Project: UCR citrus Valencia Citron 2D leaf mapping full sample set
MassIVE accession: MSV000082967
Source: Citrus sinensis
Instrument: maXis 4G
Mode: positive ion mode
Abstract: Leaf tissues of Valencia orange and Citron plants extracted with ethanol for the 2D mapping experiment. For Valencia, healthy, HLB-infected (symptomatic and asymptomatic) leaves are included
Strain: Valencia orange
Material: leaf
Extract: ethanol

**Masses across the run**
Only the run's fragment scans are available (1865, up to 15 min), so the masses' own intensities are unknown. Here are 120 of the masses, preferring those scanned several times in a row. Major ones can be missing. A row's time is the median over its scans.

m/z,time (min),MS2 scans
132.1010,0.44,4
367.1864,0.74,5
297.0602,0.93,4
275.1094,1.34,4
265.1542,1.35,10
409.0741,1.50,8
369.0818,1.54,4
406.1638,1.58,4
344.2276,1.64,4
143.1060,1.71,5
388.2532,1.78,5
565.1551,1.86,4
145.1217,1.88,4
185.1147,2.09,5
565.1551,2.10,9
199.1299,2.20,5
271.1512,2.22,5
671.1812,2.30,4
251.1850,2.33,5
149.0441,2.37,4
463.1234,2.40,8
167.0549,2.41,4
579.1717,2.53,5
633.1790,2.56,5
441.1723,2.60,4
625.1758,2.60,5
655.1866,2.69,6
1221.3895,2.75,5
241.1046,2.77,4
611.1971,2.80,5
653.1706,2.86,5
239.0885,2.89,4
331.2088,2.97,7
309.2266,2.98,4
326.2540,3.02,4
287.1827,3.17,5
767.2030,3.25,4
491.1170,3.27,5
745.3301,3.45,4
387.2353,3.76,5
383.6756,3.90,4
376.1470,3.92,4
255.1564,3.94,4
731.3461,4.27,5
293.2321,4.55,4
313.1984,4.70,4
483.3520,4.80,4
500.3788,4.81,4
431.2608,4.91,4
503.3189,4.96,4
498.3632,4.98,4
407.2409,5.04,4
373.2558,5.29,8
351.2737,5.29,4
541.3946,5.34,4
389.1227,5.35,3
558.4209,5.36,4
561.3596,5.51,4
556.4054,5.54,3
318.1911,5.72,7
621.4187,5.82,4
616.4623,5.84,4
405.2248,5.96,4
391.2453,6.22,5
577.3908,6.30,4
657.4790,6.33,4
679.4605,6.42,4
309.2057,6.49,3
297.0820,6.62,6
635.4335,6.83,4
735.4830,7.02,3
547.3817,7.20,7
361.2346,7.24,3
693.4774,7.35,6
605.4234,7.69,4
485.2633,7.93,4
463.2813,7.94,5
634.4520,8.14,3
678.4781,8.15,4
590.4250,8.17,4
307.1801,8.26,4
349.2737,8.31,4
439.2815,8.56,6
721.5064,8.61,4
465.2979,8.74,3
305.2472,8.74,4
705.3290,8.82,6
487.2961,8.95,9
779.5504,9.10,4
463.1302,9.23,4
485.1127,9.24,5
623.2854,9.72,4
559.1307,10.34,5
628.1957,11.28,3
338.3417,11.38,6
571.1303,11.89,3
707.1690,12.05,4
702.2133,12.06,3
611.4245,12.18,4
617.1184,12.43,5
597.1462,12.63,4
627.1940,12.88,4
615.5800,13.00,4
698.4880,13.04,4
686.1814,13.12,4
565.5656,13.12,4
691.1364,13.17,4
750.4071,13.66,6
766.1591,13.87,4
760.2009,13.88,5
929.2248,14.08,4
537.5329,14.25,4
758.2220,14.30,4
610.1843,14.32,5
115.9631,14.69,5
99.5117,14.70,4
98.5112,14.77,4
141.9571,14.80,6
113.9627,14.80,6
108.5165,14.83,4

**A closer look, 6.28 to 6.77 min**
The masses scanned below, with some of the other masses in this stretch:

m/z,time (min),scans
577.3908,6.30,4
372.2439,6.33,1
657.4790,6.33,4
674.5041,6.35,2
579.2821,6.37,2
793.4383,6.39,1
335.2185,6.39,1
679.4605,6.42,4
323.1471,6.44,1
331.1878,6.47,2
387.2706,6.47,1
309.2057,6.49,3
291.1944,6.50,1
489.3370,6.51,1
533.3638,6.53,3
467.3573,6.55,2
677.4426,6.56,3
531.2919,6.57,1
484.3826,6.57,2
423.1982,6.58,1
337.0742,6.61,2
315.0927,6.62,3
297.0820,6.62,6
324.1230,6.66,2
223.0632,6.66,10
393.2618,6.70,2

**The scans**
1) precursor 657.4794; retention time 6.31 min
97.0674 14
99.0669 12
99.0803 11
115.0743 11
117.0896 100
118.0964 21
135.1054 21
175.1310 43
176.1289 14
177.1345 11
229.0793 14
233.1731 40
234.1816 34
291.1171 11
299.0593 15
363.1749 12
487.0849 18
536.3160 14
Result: Likely PPG (11), CC(O)COC(C)COC(C)COC(C)COC(C)COC(C)COC(C)COC(C)COC(C)COC(C)COC(C)CO (C33H68O12, [M+H]+). Likely class: Organooxygen compounds.
Assigned peaks:
99.0803 C6H11O+
115.0743 C6H11O2+
117.0896 C6H13O2+
175.1310 C9H19O3+
233.1731 C12H25O4+
Candidates for C33H68O12 [M+H]+, with the chance of each:
PPG (11), CC(O)COC(C)COC(C)COC(C)COC(C)COC(C)COC(C)COC(C)COC(C)COC(C)COC(C)CO (0.83)
something else (0.17)

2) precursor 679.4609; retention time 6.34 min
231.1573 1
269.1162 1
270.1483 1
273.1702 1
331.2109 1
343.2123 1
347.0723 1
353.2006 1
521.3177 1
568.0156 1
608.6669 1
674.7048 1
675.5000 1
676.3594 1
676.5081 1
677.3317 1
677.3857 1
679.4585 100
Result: Best ion formula, uncertain: C33H68NaO12+. Another ion of the same compound would help confirm this.

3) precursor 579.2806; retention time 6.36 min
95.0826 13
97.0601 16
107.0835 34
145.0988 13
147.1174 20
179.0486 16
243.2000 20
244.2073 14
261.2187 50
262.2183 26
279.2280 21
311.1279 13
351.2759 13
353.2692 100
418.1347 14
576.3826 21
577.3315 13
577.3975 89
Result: Best ion formula, uncertain: C27H47O11S+. A better scan would help confirm this.

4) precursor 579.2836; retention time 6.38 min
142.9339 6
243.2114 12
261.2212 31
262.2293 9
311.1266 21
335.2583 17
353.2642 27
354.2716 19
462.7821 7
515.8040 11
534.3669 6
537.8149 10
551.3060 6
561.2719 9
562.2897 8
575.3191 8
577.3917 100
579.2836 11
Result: Best ion formula, uncertain: C27H47O11S+. A better scan would help confirm this. Much of the strong signal is not assigned to this ion.

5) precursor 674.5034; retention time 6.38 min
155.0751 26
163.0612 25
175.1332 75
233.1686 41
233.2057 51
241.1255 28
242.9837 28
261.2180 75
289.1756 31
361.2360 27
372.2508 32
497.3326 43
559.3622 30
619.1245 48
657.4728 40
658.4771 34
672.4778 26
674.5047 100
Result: Comes out with scan 1, and together they fit one molecule, C33H68O12, as [M+H]+ there and [M+NH4]+ here. So this ion is probably C33H72NO12+.

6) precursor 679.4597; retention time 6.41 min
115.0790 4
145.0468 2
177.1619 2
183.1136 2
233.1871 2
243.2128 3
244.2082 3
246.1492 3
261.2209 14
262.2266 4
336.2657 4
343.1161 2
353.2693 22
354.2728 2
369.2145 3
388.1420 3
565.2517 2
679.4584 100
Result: Likely PPG (11), CC(O)COC(C)COC(C)COC(C)COC(C)COC(C)COC(C)COC(C)COC(C)COC(C)COC(C)CO (C33H68O12, [M+Na]+). Another ion of the same compound would help confirm this.
Assigned peaks:
145.0468 C4H10NaO4+
261.2209 C18H29O+
353.2693 C21H37O4+
679.4584 precursor

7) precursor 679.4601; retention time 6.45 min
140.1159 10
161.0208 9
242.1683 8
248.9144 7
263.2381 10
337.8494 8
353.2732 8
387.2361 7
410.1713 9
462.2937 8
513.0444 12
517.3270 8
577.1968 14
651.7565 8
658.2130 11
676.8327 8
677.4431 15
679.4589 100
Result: Best ion formula, uncertain: C33H68NaO12+. Another ion of the same compound would help confirm this.

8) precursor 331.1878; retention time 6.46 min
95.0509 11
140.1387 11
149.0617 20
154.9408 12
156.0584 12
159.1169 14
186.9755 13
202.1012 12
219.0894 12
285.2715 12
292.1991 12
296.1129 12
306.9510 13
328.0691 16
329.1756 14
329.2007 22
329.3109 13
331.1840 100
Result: Composition C18H28NaO4+; not identified further. Another ion of the same compound would help confirm this. Much of the strong signal is not assigned to this ion.

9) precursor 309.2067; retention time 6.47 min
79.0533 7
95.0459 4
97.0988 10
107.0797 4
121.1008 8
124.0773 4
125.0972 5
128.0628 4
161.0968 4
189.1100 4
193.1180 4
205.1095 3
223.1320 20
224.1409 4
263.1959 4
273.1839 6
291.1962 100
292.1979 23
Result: C18H29O4+; most likely C18H28O4 as [M+H]+. No structure assigned.
Assigned peaks:
79.0533 C6H7+
121.1008 C9H13+
223.1320 C13H19O3+ (C5H10O lost)
273.1839 C18H25O2+ (2 H2O lost)
291.1962 C18H27O3+ (H2O lost)

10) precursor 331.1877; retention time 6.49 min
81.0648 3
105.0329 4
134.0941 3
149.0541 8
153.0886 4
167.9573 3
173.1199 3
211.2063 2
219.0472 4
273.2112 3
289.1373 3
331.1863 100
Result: Appears at about the same time as scan 9, and the two masses fit one molecule, C18H28O4, as [M+H]+ there and [M+Na]+ here. So this ion is probably C18H28NaO4+.

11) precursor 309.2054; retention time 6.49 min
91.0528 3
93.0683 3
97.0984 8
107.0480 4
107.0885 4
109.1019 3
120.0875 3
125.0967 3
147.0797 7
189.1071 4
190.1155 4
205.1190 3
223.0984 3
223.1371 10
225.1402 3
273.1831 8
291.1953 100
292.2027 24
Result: C18H29O4+; most likely C18H28O4 as [M+H]+. No structure assigned.
Assigned peaks:
147.0797 C10H11O+
273.1831 C18H25O2+ (2 H2O lost)
291.1953 C18H27O3+ (H2O lost)

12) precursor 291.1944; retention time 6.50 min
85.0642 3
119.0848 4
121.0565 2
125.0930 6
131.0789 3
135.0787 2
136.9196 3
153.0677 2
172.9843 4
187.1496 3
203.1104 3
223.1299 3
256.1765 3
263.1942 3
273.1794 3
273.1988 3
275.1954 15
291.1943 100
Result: Best ion formula, uncertain: C18H27O3+. A better scan would help confirm this.

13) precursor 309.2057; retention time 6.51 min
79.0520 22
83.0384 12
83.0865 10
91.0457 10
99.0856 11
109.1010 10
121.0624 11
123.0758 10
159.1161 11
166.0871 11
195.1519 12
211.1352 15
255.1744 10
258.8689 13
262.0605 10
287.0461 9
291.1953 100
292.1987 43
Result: Best ion formula, uncertain: C18H29O4+. Much of the strong signal is not assigned to this ion.

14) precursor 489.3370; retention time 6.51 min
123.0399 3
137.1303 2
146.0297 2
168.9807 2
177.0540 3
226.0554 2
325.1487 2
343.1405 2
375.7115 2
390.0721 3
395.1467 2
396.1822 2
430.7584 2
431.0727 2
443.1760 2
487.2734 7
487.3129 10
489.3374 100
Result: Best ion formula, uncertain: C24H50NaO8+. Another ion of the same compound would help confirm this.

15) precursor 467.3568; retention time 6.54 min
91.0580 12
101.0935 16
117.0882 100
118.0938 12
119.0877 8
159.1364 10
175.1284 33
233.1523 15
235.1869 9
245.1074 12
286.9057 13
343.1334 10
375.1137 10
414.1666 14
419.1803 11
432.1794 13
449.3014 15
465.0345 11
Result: Best ion formula, uncertain: C24H51O8+. Much of the strong signal is not assigned to this ion.

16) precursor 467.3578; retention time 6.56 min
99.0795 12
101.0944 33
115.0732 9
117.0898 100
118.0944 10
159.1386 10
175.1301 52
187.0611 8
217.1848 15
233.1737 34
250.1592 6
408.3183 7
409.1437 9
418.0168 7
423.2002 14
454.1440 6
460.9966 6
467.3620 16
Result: C24H51O8+; most likely C24H50O8 as [M+H]+. No structure assigned.
Assigned peaks:
99.0795 C6H11O+
117.0898 C6H13O2+
159.1386 C9H19O2+
187.0611 C8H11O5+
233.1737 C12H25O4+
467.3620 precursor
Candidates for C24H50O8 [M+H]+, with the chance of each:
CCCOC(C)COC(C)COC(C)COC(C)COC(C)COC(C)COC(C)CO (0.38)
something else (0.62)

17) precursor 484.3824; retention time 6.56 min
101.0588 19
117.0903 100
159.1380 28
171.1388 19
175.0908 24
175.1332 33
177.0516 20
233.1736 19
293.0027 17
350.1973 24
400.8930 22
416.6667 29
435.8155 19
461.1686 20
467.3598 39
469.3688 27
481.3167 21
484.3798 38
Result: Appears at about the same time as scan 16, and the two masses fit one molecule, C24H50O8, as [M+H]+ there and [M+NH4]+ here. So this ion is probably C24H54NO8+.

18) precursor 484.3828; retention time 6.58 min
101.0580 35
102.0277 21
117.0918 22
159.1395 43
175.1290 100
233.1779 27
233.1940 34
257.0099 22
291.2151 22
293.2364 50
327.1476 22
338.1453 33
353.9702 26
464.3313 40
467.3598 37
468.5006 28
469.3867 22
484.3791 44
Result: Elutes with scan 16, and together they fit one molecule, C24H50O8, as [M+H]+ there and [M+NH4]+ here. So this ion is probably C24H54NO8+.

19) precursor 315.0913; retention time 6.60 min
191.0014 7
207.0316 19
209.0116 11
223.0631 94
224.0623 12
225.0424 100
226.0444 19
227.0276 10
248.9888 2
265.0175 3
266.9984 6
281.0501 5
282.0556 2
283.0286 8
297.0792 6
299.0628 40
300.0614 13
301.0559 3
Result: Reads as siloxane background ion.

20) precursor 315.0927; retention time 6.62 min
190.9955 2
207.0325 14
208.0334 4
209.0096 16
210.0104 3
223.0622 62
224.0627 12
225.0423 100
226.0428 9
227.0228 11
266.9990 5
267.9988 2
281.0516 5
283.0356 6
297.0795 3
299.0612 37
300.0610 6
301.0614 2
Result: Reads as siloxane background ion.

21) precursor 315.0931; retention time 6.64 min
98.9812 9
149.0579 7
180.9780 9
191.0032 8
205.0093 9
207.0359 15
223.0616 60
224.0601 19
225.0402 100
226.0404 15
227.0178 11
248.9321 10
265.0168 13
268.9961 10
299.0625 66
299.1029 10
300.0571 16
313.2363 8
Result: Reads as siloxane background ion. A better scan would help confirm this.

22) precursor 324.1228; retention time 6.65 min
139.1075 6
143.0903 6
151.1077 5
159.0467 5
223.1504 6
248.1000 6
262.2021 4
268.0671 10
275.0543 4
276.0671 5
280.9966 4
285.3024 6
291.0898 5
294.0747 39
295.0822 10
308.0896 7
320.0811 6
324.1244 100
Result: Composition C19H18NO4+; not identified further.

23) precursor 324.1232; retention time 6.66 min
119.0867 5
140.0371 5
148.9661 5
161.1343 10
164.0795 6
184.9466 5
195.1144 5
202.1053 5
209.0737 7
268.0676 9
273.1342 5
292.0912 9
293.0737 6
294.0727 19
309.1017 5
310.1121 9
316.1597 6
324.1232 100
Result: Best ion formula, uncertain: C19H18NO4+.

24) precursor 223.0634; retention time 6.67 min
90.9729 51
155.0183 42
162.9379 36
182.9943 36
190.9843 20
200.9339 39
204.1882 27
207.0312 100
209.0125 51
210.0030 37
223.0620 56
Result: Reads as siloxane background ion. A better scan would help confirm this.

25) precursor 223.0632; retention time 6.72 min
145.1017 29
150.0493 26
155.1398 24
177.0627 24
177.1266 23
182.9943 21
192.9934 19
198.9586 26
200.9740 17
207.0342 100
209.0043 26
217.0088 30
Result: Reads as siloxane background ion. A better scan would help confirm this.

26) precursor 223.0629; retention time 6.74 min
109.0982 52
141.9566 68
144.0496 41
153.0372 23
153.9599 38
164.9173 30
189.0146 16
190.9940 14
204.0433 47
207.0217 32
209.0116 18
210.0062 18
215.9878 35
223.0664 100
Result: Reads as siloxane background ion. A better scan would help confirm this.

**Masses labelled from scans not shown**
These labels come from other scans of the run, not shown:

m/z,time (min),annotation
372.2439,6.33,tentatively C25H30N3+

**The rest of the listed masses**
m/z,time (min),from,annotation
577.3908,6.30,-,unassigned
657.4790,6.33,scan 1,"likely PPG (11), C33H68O12 [M+H]+, usually a lab contaminant"
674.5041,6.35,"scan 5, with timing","probably [M+NH4]+ of the molecule that gives 657.4790 (likely PPG (11)), usually a lab contaminant"
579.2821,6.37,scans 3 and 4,tentatively C27H47O11S+
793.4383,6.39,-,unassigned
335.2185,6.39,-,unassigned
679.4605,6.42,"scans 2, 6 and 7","likely PPG (11), C33H68O12 [M+Na]+, usually a lab contaminant"
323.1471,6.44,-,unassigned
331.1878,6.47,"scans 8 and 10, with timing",probably [M+Na]+ of the molecule that gives 309.2057 (C18H28O4)
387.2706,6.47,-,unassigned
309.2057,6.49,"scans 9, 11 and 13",probably C18H28O4 [M+H]+
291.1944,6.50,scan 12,tentatively C18H27O3+
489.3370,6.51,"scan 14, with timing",probably [M+Na]+ of the molecule that gives 467.3573 (C24H50O8)
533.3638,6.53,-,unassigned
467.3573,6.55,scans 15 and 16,probably C24H50O8 [M+H]+
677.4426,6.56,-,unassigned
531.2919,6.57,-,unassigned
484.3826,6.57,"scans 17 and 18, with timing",probably [M+NH4]+ of the molecule that gives 467.3573 (C24H50O8)
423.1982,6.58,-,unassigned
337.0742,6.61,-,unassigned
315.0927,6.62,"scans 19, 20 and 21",probably a siloxane background ion
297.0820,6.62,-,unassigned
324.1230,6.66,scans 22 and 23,probably C19H18NO4+
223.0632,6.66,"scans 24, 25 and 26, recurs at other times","probably a siloxane background ion (perhaps background, or a peak's tail)"
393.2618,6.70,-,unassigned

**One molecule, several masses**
- At 6.33 min, 2 masses probably come from one molecule, likely PPG (11) (C33H68O12), usually a lab contaminant: 657.4790 [M+H]+ and 674.5041 [M+NH4]+.
- At 6.49 min, 2 masses probably come from one molecule, C18H28O4: 309.2057 [M+H]+ and 331.1878 [M+Na]+.
- At 6.55 min, 3 masses probably come from one molecule, C24H50O8: 467.3573 [M+H]+, 489.3370 [M+Na]+ and 484.3826 [M+NH4]+.